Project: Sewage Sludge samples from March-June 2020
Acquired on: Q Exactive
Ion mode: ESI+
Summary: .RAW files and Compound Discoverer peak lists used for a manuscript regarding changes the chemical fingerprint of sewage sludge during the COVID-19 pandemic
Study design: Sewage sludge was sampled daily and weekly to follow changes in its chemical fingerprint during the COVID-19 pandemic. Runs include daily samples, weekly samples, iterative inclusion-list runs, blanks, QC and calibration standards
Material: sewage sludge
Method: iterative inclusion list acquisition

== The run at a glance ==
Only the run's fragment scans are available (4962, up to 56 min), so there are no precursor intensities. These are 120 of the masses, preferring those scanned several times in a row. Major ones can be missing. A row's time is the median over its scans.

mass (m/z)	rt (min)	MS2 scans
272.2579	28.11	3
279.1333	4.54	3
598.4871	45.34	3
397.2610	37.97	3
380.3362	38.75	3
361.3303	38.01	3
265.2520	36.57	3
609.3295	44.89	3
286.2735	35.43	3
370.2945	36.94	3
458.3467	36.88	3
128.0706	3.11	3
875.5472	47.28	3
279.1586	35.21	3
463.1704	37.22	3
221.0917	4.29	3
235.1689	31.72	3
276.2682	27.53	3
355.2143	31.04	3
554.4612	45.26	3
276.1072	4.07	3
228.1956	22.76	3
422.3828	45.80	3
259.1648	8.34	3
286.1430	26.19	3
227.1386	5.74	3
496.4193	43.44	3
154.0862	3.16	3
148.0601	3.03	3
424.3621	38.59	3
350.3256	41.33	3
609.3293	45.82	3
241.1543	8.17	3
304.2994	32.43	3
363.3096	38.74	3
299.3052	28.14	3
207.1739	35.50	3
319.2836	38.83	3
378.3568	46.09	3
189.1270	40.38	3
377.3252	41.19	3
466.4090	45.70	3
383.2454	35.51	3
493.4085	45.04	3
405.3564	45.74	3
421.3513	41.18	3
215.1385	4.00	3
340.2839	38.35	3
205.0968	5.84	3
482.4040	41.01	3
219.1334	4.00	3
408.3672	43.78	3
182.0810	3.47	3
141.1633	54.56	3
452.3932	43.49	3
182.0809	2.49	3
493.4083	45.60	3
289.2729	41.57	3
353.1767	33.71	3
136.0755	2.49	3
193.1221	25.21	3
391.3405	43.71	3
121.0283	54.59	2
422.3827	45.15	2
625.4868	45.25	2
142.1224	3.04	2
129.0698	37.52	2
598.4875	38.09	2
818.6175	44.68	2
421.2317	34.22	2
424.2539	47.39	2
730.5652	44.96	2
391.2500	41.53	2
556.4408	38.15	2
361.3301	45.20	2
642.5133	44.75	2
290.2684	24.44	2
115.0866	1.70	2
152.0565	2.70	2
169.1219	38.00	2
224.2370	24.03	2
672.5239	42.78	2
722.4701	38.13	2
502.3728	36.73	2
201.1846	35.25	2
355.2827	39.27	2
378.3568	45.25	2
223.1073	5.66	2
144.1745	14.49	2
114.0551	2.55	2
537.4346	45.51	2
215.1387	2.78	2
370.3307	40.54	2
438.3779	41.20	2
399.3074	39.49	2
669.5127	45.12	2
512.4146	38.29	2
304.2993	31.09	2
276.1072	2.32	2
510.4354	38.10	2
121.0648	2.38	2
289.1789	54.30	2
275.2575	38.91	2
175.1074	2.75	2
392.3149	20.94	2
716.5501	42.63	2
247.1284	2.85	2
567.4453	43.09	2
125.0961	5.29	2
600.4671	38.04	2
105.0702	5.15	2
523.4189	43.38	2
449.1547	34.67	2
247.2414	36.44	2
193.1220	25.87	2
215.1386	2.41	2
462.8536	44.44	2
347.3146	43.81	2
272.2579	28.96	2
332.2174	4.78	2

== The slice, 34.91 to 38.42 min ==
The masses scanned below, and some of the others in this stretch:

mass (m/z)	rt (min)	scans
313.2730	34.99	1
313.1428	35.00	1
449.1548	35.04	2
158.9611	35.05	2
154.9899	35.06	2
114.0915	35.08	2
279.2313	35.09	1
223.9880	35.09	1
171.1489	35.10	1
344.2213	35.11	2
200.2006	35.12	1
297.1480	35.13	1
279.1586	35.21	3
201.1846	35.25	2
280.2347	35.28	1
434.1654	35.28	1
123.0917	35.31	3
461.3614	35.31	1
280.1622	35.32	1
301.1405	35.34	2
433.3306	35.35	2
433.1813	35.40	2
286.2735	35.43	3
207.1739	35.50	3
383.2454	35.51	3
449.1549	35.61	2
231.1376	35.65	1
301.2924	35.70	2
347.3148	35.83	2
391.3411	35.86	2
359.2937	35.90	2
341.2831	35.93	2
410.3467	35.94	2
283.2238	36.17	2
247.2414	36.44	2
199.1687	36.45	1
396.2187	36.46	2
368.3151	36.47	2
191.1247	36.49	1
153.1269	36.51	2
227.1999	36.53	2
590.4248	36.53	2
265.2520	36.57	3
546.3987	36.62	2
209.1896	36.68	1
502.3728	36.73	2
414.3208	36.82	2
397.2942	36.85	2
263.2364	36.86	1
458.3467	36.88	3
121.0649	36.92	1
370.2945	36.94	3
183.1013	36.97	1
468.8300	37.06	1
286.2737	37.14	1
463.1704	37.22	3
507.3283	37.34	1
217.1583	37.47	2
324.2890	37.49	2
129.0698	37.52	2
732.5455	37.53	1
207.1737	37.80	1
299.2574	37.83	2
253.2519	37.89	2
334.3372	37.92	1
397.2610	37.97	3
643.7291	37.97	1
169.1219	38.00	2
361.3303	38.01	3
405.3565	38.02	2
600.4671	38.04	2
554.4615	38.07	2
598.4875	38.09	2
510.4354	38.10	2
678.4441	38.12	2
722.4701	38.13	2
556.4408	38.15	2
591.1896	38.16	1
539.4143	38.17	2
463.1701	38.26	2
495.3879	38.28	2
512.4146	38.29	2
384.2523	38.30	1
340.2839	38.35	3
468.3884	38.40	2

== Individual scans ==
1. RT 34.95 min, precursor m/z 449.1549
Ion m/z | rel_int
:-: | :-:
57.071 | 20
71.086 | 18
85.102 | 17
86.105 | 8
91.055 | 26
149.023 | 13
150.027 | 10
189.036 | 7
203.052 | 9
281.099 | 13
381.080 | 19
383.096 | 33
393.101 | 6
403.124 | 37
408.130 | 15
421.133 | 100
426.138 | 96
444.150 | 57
Fragments with one fitting formula: 91.055 C7H7+. Commonly read as 91.055 (benzyl or tropylium), though other structures fit.

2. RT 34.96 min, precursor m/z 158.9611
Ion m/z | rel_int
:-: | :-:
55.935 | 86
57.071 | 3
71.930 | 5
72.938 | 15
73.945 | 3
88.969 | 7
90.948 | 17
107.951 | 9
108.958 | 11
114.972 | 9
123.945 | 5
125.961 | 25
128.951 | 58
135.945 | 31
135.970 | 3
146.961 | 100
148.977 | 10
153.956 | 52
Likely inorganic or metal-containing ion. Confidence 0.80.

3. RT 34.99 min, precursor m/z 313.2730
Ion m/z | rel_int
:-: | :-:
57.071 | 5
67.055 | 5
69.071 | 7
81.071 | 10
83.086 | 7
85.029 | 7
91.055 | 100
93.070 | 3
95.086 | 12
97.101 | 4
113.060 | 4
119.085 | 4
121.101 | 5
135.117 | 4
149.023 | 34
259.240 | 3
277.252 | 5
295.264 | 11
A weak lead: MG 16:0, C19H38O4, [M+H-H2O]+. Confidence 0.65.
Annotated peaks: m/z 57.071 C4H9+; m/z 67.055 C5H7+; m/z 69.071 C5H9+; m/z 81.071 C6H9+; m/z 83.086 C6H11+; m/z 85.029 C4H5O2+; m/z 91.055 C7H7+; m/z 95.086 C7H11+; m/z 121.101 C9H13+; m/z 135.117 C10H15+; m/z 295.264 C19H35O2+

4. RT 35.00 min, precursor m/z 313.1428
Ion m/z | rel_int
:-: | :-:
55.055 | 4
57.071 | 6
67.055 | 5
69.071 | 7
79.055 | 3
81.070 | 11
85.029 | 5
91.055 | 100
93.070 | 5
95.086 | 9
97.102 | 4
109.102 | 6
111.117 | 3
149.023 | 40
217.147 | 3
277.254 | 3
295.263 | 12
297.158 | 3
[M+H]+ of C19H20O4; probably Benzyl butyl phthalate, CCCCOC(=O)c1ccccc1C(=O)OCc1ccccc1 or a near isomer. Confidence 0.90. Likely class: Benzene and substituted derivatives.
Annotated peaks: m/z 57.071 C4H9+; m/z 67.055 C5H7+; m/z 69.071 C5H9+; m/z 81.070 C6H9+; m/z 85.029 C4H5O2+; m/z 91.055 C7H7+; m/z 93.070 C7H9+; m/z 95.086 C7H11+; m/z 109.102 C8H13+; m/z 149.023 C8H5O3+

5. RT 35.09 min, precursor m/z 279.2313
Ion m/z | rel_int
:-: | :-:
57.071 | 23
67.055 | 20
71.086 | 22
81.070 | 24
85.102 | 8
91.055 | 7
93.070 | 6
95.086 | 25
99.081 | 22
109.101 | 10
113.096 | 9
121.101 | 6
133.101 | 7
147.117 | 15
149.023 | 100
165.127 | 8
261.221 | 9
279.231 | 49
Ion formula C18H31O2+; adduct and structure open. Confidence 1.00.
Annotated peaks: m/z 57.071 C4H9+; m/z 67.055 C5H7+; m/z 71.086 C5H11+; m/z 81.070 C6H9+; m/z 85.102 C6H13+; m/z 91.055 C7H7+; m/z 93.070 C7H9+; m/z 95.086 C7H11+; m/z 99.081 C6H11O+; m/z 109.101 C8H13+; m/z 113.096 C7H13O+; m/z 121.101 C9H13+; m/z 133.101 C10H13+; m/z 147.117 C11H15+; m/z 165.127 C11H17O+; m/z 279.231 precursor

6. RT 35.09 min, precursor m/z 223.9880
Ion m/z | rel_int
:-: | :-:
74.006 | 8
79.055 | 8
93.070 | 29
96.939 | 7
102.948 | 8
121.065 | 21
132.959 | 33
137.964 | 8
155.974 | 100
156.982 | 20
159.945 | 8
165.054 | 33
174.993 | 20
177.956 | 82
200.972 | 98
Likely inorganic or metal-containing ion. Confidence 0.80.

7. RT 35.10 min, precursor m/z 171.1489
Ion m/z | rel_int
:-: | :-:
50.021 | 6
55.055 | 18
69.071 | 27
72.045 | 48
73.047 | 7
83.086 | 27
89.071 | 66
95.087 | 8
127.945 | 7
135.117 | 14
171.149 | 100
Tentatively 3-Cyclohexyl-1,1-dimethylurea, CN(C)C(=O)NC1CCCCC1 (C9H18N2O, [M+H]+). Confidence 0.60.
Chance of each structure for C9H18N2O [M+H]+: 3-Cyclohexyl-1,1-dimethylurea, CN(C)C(=O)NC1CCCCC1, p=60%; not listed, p=40%
Annotated peaks: m/z 55.055 C4H7+; m/z 69.071 C5H9+; m/z 72.045 C3H6NO+; m/z 83.086 C6H11+; m/z 89.071 C3H9N2O+; m/z 95.087 C7H11+; m/z 171.149 precursor

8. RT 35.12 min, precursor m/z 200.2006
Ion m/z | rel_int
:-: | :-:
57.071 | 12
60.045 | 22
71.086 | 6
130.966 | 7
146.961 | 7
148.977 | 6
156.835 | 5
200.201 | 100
Ion C12H26NO+, likely [M+H]+ of C12H25NO; structure open. Confidence 0.89.
Chance of each structure for C12H25NO [M+H]+: N-decan-2-ylacetamide, CCCCCCCCC(C)NC(C)=O, p=16%; not listed, p=84%
Annotated peaks: m/z 57.071 C4H9+; m/z 60.045 C2H6NO+; m/z 71.086 C5H11+; m/z 200.201 precursor

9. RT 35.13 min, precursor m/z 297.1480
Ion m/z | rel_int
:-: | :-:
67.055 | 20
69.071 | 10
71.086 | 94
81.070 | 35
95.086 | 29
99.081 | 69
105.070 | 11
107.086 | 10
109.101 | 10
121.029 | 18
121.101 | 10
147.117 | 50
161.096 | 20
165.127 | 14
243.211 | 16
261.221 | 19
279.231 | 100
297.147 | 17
Ion formula probably C19H21O3+. The call may need more than this one scan. Confidence 0.68.
Chance of each structure for C19H20O3 [M+H]+: Platyphyllenone, O=C(C=CCCc1ccc(O)cc1)CCc1ccc(O)cc1, p=23%; not listed, p=77%
Annotated peaks: m/z 67.055 C5H7+; m/z 69.071 C5H9+; m/z 71.086 C5H11+; m/z 81.070 C6H9+; m/z 95.086 C7H11+; m/z 99.081 C6H11O+; m/z 105.070 C8H9+; m/z 107.086 C8H11+; m/z 109.101 C8H13+; m/z 121.029 C7H5O2+; m/z 121.101 C9H13+; m/z 147.117 C11H15+; m/z 161.096 C11H13O+; m/z 165.127 C11H17O+; m/z 297.147 precursor

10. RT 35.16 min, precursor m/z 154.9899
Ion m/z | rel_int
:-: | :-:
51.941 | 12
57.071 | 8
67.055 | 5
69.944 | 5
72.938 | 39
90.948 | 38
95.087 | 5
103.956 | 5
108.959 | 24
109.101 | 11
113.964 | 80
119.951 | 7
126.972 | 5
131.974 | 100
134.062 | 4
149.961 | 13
Likely inorganic or metal-containing ion. Confidence 0.80.

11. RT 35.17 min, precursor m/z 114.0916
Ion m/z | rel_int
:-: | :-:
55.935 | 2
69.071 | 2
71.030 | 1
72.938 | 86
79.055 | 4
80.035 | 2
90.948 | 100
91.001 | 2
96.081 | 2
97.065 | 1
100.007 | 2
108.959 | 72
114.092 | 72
Ion formula probably C6H12NO+. Some main peaks are unassigned, so the spectrum may be mixed.

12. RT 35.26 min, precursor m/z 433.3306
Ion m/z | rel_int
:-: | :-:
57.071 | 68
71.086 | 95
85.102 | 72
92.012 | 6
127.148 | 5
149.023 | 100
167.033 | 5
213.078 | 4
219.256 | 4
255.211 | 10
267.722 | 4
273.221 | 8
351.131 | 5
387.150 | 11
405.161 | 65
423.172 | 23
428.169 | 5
Ion C27H45O4+, likely [M+H]+ of C27H44O4; structure open. Confidence 0.88.
Chance of each structure for C27H44O4 [M+H]+: CC(C)CCCCCCCOC(=O)c1ccccc1C(=O)OCCCCCCC(C)C, p=14%; 2-O-decyl 1-O-nonyl benzene-1,2-dicarboxylate, CCCCCCCCCCOC(=O)c1ccccc1C(=O)OCCCCCCCCC, p=9%; not listed, p=77%
Annotated peaks: m/z 57.071 C4H9+; m/z 71.086 C5H11+; m/z 85.102 C6H13+; m/z 127.148 C9H19+; m/z 149.023 C8H5O3+; m/z 255.211 C19H27+; m/z 273.221 C19H29O+

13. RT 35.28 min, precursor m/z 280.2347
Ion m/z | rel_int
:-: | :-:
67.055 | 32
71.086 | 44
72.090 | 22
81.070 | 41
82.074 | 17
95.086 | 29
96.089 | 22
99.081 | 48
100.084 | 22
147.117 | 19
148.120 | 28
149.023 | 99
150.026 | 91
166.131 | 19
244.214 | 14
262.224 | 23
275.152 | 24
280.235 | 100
Ion formula C18H31O2+; adduct and structure open. The selected precursor is its M+1 isotope peak.

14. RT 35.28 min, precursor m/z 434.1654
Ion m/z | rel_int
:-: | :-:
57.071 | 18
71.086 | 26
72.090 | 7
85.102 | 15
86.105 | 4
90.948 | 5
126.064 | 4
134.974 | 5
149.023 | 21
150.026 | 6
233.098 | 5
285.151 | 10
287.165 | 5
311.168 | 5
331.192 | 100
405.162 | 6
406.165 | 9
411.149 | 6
Fragments with one fitting formula: 85.102 C6H13+, 71.086 C5H11+.

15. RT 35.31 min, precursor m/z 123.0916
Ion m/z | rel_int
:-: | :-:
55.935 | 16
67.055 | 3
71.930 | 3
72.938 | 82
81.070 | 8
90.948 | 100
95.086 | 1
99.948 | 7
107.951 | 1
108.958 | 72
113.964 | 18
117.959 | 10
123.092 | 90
Likely inorganic or metal-containing ion. A better scan would help confirm this. Confidence 0.78.

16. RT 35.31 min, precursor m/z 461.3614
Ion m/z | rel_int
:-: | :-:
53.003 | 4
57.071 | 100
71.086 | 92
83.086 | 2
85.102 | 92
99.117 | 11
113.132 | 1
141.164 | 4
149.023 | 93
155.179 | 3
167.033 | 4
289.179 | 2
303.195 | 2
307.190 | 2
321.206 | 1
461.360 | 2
[M+H]+ of C29H48O4; a weak lead is CC(C)CCCCCCCCOC(=O)c1ccccc1C(=O)OCCCCCCCC(C)C or something close to it. Confidence 0.51.
Chance of each structure for C29H48O4 [M+H]+: CC(C)CCCCCCCCOC(=O)c1ccccc1C(=O)OCCCCCCCC(C)C, p=16%; 1-O-decyl 2-O-undecyl benzene-1,2-dicarboxylate, CCCCCCCCCCCOC(=O)c1ccccc1C(=O)OCCCCCCCCCC, p=8%; CC(C)CCCCCCCCCCOC(=O)c1ccccc1C(=O)OCCCCCC(C)C, p=5%; 1-O-decyl 2-O-(9-methyldecyl) benzene-1,2-dicarboxylate, CCCCCCCCCCOC(=O)c1ccccc1C(=O)OCCCCCCCCC(C)C, p=4%; 2-O-(8-methylnonyl) 1-O-undecyl benzene-1,2-dicarboxylate, CCCCCCCCCCCOC(=O)c1ccccc1C(=O)OCCCCCCCC(C)C, p=3%; not listed, p=64%
Annotated peaks: m/z 57.071 C4H9+; m/z 71.086 C5H11+; m/z 85.102 C6H13+; m/z 99.117 C7H15+; m/z 149.023 C8H5O3+; m/z 461.360 precursor

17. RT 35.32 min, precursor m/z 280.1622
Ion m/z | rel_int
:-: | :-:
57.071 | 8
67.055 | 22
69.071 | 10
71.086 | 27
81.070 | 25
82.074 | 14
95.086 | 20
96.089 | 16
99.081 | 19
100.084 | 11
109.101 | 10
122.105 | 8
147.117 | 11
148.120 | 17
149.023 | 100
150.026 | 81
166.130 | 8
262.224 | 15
Ion C16H23O4+, likely [M+H]+ of C16H22O4; structure open. The selected precursor is its M+1 isotope peak. Confidence 0.83.

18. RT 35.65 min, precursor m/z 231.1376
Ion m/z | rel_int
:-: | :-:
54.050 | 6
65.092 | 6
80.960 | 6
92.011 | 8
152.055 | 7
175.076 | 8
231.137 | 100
Ion formula probably C15H19O2+.

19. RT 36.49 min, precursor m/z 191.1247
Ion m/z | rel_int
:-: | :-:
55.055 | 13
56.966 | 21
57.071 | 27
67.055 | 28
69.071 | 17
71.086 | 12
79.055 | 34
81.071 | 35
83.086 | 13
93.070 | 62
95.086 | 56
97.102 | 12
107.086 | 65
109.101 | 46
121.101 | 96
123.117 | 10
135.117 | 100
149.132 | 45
Unassigned.

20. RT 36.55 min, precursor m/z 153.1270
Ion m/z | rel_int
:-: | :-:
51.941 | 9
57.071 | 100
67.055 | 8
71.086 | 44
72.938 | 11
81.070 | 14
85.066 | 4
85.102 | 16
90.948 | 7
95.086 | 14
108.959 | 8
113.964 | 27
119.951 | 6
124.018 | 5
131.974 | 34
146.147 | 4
Ion formula C10H17O+; adduct and structure open. Confidence 0.97.
Annotated peaks: m/z 57.071 C4H9+; m/z 67.055 C5H7+; m/z 71.086 C5H11+; m/z 81.070 C6H9+; m/z 85.102 C6H13+; m/z 95.086 C7H11+

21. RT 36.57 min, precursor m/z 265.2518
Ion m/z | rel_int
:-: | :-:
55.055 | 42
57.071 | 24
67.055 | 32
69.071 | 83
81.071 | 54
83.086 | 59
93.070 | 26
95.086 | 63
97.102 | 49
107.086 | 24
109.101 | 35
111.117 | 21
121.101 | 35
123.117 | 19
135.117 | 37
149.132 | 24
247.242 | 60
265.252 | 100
Ion C18H33O+, likely [M+H-H2O]+ of C18H34O2; structure open. Confidence 0.93. Likely class: Fatty Acyls.
Annotated peaks: m/z 55.055 C4H7+; m/z 57.071 C4H9+; m/z 67.055 C5H7+; m/z 69.071 C5H9+; m/z 81.071 C6H9+; m/z 83.086 C6H11+; m/z 93.070 C7H9+; m/z 95.086 C7H11+; m/z 97.102 C7H13+; m/z 107.086 C8H11+; m/z 109.101 C8H13+; m/z 111.117 C8H15+; m/z 121.101 C9H13+; m/z 123.117 C9H15+; m/z 135.117 C10H15+; m/z 149.132 C11H17+; m/z 265.252 precursor

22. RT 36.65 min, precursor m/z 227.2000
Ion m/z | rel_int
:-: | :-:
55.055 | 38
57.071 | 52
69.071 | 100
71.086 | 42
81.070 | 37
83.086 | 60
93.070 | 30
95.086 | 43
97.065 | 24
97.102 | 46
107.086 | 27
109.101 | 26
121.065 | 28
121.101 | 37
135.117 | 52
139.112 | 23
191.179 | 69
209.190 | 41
Ion formula C14H27O2+; adduct and structure open. Confidence 1.00.
Annotated peaks: m/z 55.055 C4H7+; m/z 57.071 C4H9+; m/z 69.071 C5H9+; m/z 71.086 C5H11+; m/z 81.070 C6H9+; m/z 83.086 C6H11+; m/z 93.070 C7H9+; m/z 95.086 C7H11+; m/z 97.065 C6H9O+; m/z 97.102 C7H13+; m/z 107.086 C8H11+; m/z 109.101 C8H13+; m/z 121.101 C9H13+; m/z 139.112 C9H15O+; m/z 191.179 C14H23+; m/z 209.190 C14H25O+

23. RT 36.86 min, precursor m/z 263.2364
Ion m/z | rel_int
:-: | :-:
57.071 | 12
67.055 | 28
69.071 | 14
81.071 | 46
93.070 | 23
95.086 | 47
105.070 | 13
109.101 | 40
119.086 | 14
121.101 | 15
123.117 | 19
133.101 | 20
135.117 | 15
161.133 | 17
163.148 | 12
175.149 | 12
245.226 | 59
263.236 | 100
Ion formula C18H31O+; adduct and structure open. Confidence 1.00.
Annotated peaks: m/z 57.071 C4H9+; m/z 67.055 C5H7+; m/z 69.071 C5H9+; m/z 81.071 C6H9+; m/z 93.070 C7H9+; m/z 95.086 C7H11+; m/z 105.070 C8H9+; m/z 109.101 C8H13+; m/z 119.086 C9H11+; m/z 121.101 C9H13+; m/z 123.117 C9H15+; m/z 133.101 C10H13+; m/z 135.117 C10H15+; m/z 161.133 C12H17+; m/z 163.148 C12H19+; m/z 175.149 C13H19+; m/z 263.236 precursor

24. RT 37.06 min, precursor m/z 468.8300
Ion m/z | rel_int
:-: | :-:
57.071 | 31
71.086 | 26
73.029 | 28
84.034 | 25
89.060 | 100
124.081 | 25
Fragments with one fitting formula: 89.060 C4H9O2+, 73.029 C3H5O2+, 71.086 C5H11+. Commonly read as 89.060 (polyethylene glycol unit), though other structures fit.

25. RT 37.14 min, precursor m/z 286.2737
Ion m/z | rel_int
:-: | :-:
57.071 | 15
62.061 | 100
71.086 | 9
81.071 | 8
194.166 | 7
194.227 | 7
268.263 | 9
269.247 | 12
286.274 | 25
[M+H]+ of C17H35NO2; a weak lead is Pentadecanoyl Ethanolamide, CCCCCCCCCCCCCCC(=O)NCCO or something close to it. Confidence 0.55. Likely class: Organonitrogen compounds.
Annotated peaks: m/z 57.071 C4H9+; m/z 62.061 C2H8NO+; m/z 71.086 C5H11+; m/z 81.071 C6H9+; m/z 286.274 precursor

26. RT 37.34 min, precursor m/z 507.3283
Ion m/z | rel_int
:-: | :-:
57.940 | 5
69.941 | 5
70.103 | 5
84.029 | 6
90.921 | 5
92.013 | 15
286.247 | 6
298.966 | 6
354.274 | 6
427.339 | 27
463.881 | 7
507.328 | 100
Ion formula C27H48NaO7+; adduct and structure open. Another ion of the same compound would help confirm this.

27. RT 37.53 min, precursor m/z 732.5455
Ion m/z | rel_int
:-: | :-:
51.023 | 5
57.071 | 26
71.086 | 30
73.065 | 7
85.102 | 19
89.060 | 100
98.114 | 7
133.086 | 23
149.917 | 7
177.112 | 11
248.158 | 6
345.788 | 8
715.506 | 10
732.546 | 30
[M+NH4]+ of C36H74O13; a weak lead is CCCCCCCCCCCCOCCOCCOCCOCCOCCOCCOCCOCCOCCOCCOCCOCCO or something close to it. Confidence 0.54.
Annotated peaks: m/z 51.023 C4H3+; m/z 57.071 C4H9+; m/z 71.086 C5H11+; m/z 73.065 C4H9O+; m/z 85.102 C6H13+; m/z 89.060 C4H9O2+; m/z 133.086 C6H13O3+; m/z 177.112 C8H17O4+; m/z 732.546 precursor

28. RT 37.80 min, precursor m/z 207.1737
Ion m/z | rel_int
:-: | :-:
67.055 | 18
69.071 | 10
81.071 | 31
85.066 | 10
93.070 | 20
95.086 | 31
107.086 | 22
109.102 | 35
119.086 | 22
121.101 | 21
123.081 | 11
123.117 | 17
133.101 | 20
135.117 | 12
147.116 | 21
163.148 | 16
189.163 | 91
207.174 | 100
Ion formula C14H23O+; adduct and structure open. Confidence 1.00.
Annotated peaks: m/z 67.055 C5H7+; m/z 69.071 C5H9+; m/z 81.071 C6H9+; m/z 85.066 C5H9O+; m/z 93.070 C7H9+; m/z 95.086 C7H11+; m/z 107.086 C8H11+; m/z 109.102 C8H13+; m/z 119.086 C9H11+; m/z 121.101 C9H13+; m/z 123.081 C8H11O+; m/z 123.117 C9H15+; m/z 133.101 C10H13+; m/z 135.117 C10H15+; m/z 147.116 C11H15+; m/z 163.148 C12H19+; m/z 207.174 precursor

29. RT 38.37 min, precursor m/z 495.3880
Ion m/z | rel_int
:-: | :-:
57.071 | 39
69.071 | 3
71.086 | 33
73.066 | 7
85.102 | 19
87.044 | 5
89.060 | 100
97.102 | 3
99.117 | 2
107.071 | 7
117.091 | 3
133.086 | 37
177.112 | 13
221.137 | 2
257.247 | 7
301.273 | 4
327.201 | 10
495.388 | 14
[M+H]+ of C26H54O8; a weak lead is Dodecylheptaglycol, CCCCCCCCCCCCOCCOCCOCCOCCOCCOCCOCCO or something close to it. Confidence 0.50.
Annotated peaks: m/z 57.071 C4H9+; m/z 71.086 C5H11+; m/z 73.066 C4H9O+; m/z 85.102 C6H13+; m/z 87.044 C4H7O2+; m/z 89.060 C4H9O2+; m/z 107.071 C4H11O3+; m/z 133.086 C6H13O3+; m/z 177.112 C8H17O4+; m/z 327.201 C14H31O8+; m/z 495.388 precursor

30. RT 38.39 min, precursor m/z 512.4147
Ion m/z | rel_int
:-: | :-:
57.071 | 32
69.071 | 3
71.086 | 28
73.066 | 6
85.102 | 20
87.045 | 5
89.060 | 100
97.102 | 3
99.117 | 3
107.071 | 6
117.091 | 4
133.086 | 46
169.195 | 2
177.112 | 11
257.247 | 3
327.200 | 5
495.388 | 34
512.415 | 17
Appears at about the same time as scan 29, and the two masses fit one molecule, C26H54O8, as [M+H]+ there and [M+NH4]+ here. [M+NH4]+ of C26H54O8; a weak lead is Dodecylheptaglycol, CCCCCCCCCCCCOCCOCCOCCOCCOCCOCCOCCO or something close to it. Confidence 0.53.
Annotated peaks: m/z 57.071 C4H9+; m/z 71.086 C5H11+; m/z 73.066 C4H9O+; m/z 85.102 C6H13+; m/z 87.045 C4H7O2+; m/z 89.060 C4H9O2+; m/z 107.071 C4H11O3+; m/z 133.086 C6H13O3+; m/z 177.112 C8H17O4+; m/z 512.415 precursor

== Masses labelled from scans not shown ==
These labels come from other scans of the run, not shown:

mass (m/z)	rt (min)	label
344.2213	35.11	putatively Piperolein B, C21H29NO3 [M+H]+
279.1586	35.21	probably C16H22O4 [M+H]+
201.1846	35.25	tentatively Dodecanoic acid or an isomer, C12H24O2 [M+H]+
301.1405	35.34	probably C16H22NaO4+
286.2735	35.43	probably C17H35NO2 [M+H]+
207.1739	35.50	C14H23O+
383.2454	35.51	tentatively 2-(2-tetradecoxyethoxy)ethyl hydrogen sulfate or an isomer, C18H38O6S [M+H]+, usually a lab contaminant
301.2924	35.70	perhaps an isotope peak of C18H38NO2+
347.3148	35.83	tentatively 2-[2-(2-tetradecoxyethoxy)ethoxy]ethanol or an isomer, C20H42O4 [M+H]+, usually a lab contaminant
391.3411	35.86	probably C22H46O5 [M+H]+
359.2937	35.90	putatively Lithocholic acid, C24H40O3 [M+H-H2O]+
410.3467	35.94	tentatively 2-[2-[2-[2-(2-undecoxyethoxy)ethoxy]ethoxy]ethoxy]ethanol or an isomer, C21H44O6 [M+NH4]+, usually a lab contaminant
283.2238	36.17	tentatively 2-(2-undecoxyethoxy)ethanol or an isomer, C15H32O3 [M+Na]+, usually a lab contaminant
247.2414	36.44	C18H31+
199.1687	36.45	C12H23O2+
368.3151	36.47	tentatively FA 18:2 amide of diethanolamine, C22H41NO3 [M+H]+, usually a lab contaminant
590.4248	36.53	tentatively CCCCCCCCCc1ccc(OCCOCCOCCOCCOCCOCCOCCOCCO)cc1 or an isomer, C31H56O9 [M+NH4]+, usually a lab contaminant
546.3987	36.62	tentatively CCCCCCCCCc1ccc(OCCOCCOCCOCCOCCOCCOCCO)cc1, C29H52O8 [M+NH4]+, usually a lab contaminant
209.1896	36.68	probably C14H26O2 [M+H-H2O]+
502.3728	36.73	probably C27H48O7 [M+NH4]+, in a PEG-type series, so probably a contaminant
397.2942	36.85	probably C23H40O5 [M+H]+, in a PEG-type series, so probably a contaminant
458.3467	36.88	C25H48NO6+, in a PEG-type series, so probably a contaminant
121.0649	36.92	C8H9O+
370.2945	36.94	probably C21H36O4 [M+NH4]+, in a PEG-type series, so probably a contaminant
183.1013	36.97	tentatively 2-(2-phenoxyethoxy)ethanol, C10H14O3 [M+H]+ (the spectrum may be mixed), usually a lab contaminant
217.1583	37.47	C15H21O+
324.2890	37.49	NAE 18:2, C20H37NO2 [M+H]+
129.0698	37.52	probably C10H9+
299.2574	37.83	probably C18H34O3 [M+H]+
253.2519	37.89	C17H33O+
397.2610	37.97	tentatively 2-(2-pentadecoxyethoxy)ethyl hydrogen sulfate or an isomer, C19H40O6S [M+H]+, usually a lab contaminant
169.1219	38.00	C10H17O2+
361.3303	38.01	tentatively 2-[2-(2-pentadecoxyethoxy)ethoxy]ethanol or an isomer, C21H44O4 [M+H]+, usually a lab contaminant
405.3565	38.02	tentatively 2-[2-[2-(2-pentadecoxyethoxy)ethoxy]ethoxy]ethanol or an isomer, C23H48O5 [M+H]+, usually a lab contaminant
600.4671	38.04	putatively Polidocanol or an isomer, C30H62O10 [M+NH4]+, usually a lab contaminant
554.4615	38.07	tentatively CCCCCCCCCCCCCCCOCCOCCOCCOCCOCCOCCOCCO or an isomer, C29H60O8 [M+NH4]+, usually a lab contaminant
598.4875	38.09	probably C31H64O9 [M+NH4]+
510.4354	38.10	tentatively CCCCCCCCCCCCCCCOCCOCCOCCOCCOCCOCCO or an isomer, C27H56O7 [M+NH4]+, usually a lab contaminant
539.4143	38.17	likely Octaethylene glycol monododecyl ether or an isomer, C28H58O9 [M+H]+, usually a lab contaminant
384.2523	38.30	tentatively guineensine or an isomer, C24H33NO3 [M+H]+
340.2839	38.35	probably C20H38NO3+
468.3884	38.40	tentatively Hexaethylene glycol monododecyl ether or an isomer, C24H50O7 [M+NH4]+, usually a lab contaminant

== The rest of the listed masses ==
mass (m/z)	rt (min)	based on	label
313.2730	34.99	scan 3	tentatively MG 16:0, C19H38O4 [M+H-H2O]+
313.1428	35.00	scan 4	likely Benzyl butyl phthalate or an isomer, C19H20O4 [M+H]+, usually a lab contaminant
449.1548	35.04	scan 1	not assigned
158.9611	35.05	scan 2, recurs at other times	probably an inorganic or metal-containing ion (perhaps background, or a peak's tail)
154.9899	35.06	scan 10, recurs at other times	probably an inorganic or metal-containing ion (perhaps background, or a peak's tail)
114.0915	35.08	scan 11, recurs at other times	tentatively C6H12NO+ (the spectrum may be mixed) (perhaps background, or a peak's tail)
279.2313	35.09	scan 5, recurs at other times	C18H31O2+ (perhaps background, or a peak's tail)
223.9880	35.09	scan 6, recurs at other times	probably an inorganic or metal-containing ion (perhaps background, or a peak's tail)
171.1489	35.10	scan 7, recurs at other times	tentatively 3-Cyclohexyl-1,1-dimethylurea, C9H18N2O [M+H]+ (perhaps background, or a peak's tail)
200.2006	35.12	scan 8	probably C12H25NO [M+H]+
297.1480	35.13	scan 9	tentatively C19H21O3+
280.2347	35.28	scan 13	perhaps an isotope peak of C18H31O2+
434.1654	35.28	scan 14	not assigned
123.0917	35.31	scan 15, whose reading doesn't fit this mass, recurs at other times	not assigned (perhaps background, or a peak's tail)
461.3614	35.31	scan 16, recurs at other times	tentatively CC(C)CCCCCCCCOC(=O)c1ccccc1C(=O)OCCCCCCCC(C)C or an isomer, C29H48O4 [M+H]+, usually a lab contaminant (perhaps background, or a peak's tail)
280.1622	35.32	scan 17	perhaps an isotope peak of C16H23O4+
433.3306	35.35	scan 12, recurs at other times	probably C27H44O4 [M+H]+ (perhaps background, or a peak's tail)
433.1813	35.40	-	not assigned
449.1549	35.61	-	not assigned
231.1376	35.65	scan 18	tentatively C15H19O2+
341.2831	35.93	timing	probably [M+H-2H2O]+ of the molecule that gives 359.2937 (putatively Lithocholic acid)
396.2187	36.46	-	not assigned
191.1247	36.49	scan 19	not assigned
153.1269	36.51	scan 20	C10H17O+
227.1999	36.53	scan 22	C14H27O2+
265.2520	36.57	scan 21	probably C18H34O2 [M+H-H2O]+
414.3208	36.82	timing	probably [M+NH4]+ of the molecule that gives 397.2942 (C23H40O5), in a PEG-type series, so probably a contaminant
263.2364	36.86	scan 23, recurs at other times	C18H31O+ (perhaps background, or a peak's tail)
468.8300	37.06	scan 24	not assigned
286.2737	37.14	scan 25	tentatively Pentadecanoyl Ethanolamide or an isomer, C17H35NO2 [M+H]+
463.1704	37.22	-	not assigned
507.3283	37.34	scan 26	probably C27H48NaO7+
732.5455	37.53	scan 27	tentatively CCCCCCCCCCCCOCCOCCOCCOCCOCCOCCOCCOCCOCCOCCOCCOCCO or an isomer, C36H74O13 [M+NH4]+, usually a lab contaminant
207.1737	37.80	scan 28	C14H23O+
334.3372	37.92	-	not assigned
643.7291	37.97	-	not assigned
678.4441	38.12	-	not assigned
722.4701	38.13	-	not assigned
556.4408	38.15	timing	probably [M+NH4]+ of the molecule that gives 539.4143 (likely Octaethylene glycol monododecyl ether or an isomer), usually a lab contaminant
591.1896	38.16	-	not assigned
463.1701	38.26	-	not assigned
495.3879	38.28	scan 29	tentatively Dodecylheptaglycol or an isomer, C26H54O8 [M+H]+, usually a lab contaminant
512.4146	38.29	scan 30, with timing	probably [M+NH4]+ of the molecule that gives 495.3879 (tentatively Dodecylheptaglycol or an isomer), usually a lab contaminant

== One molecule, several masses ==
- At 35.90 min, 2 masses probably come from one molecule, putatively Lithocholic acid (C24H40O3): 359.2937 [M+H-H2O]+ and 341.2831 [M+H-2H2O]+.
- At 36.85 min, 2 masses probably come from one molecule, C23H40O5, in a PEG-type series, so probably a contaminant: 397.2942 [M+H]+ and 414.3208 [M+NH4]+.
- At 38.17 min, 2 masses probably come from one molecule, likely Octaethylene glycol monododecyl ether or an isomer (C28H58O9), usually a lab contaminant: 539.4143 [M+H]+ and 556.4408 [M+NH4]+.
- At 38.28 min, 2 masses probably come from one molecule, tentatively Dodecylheptaglycol or an isomer (C26H54O8), usually a lab contaminant: 495.3879 [M+H]+ and 512.4146 [M+NH4]+.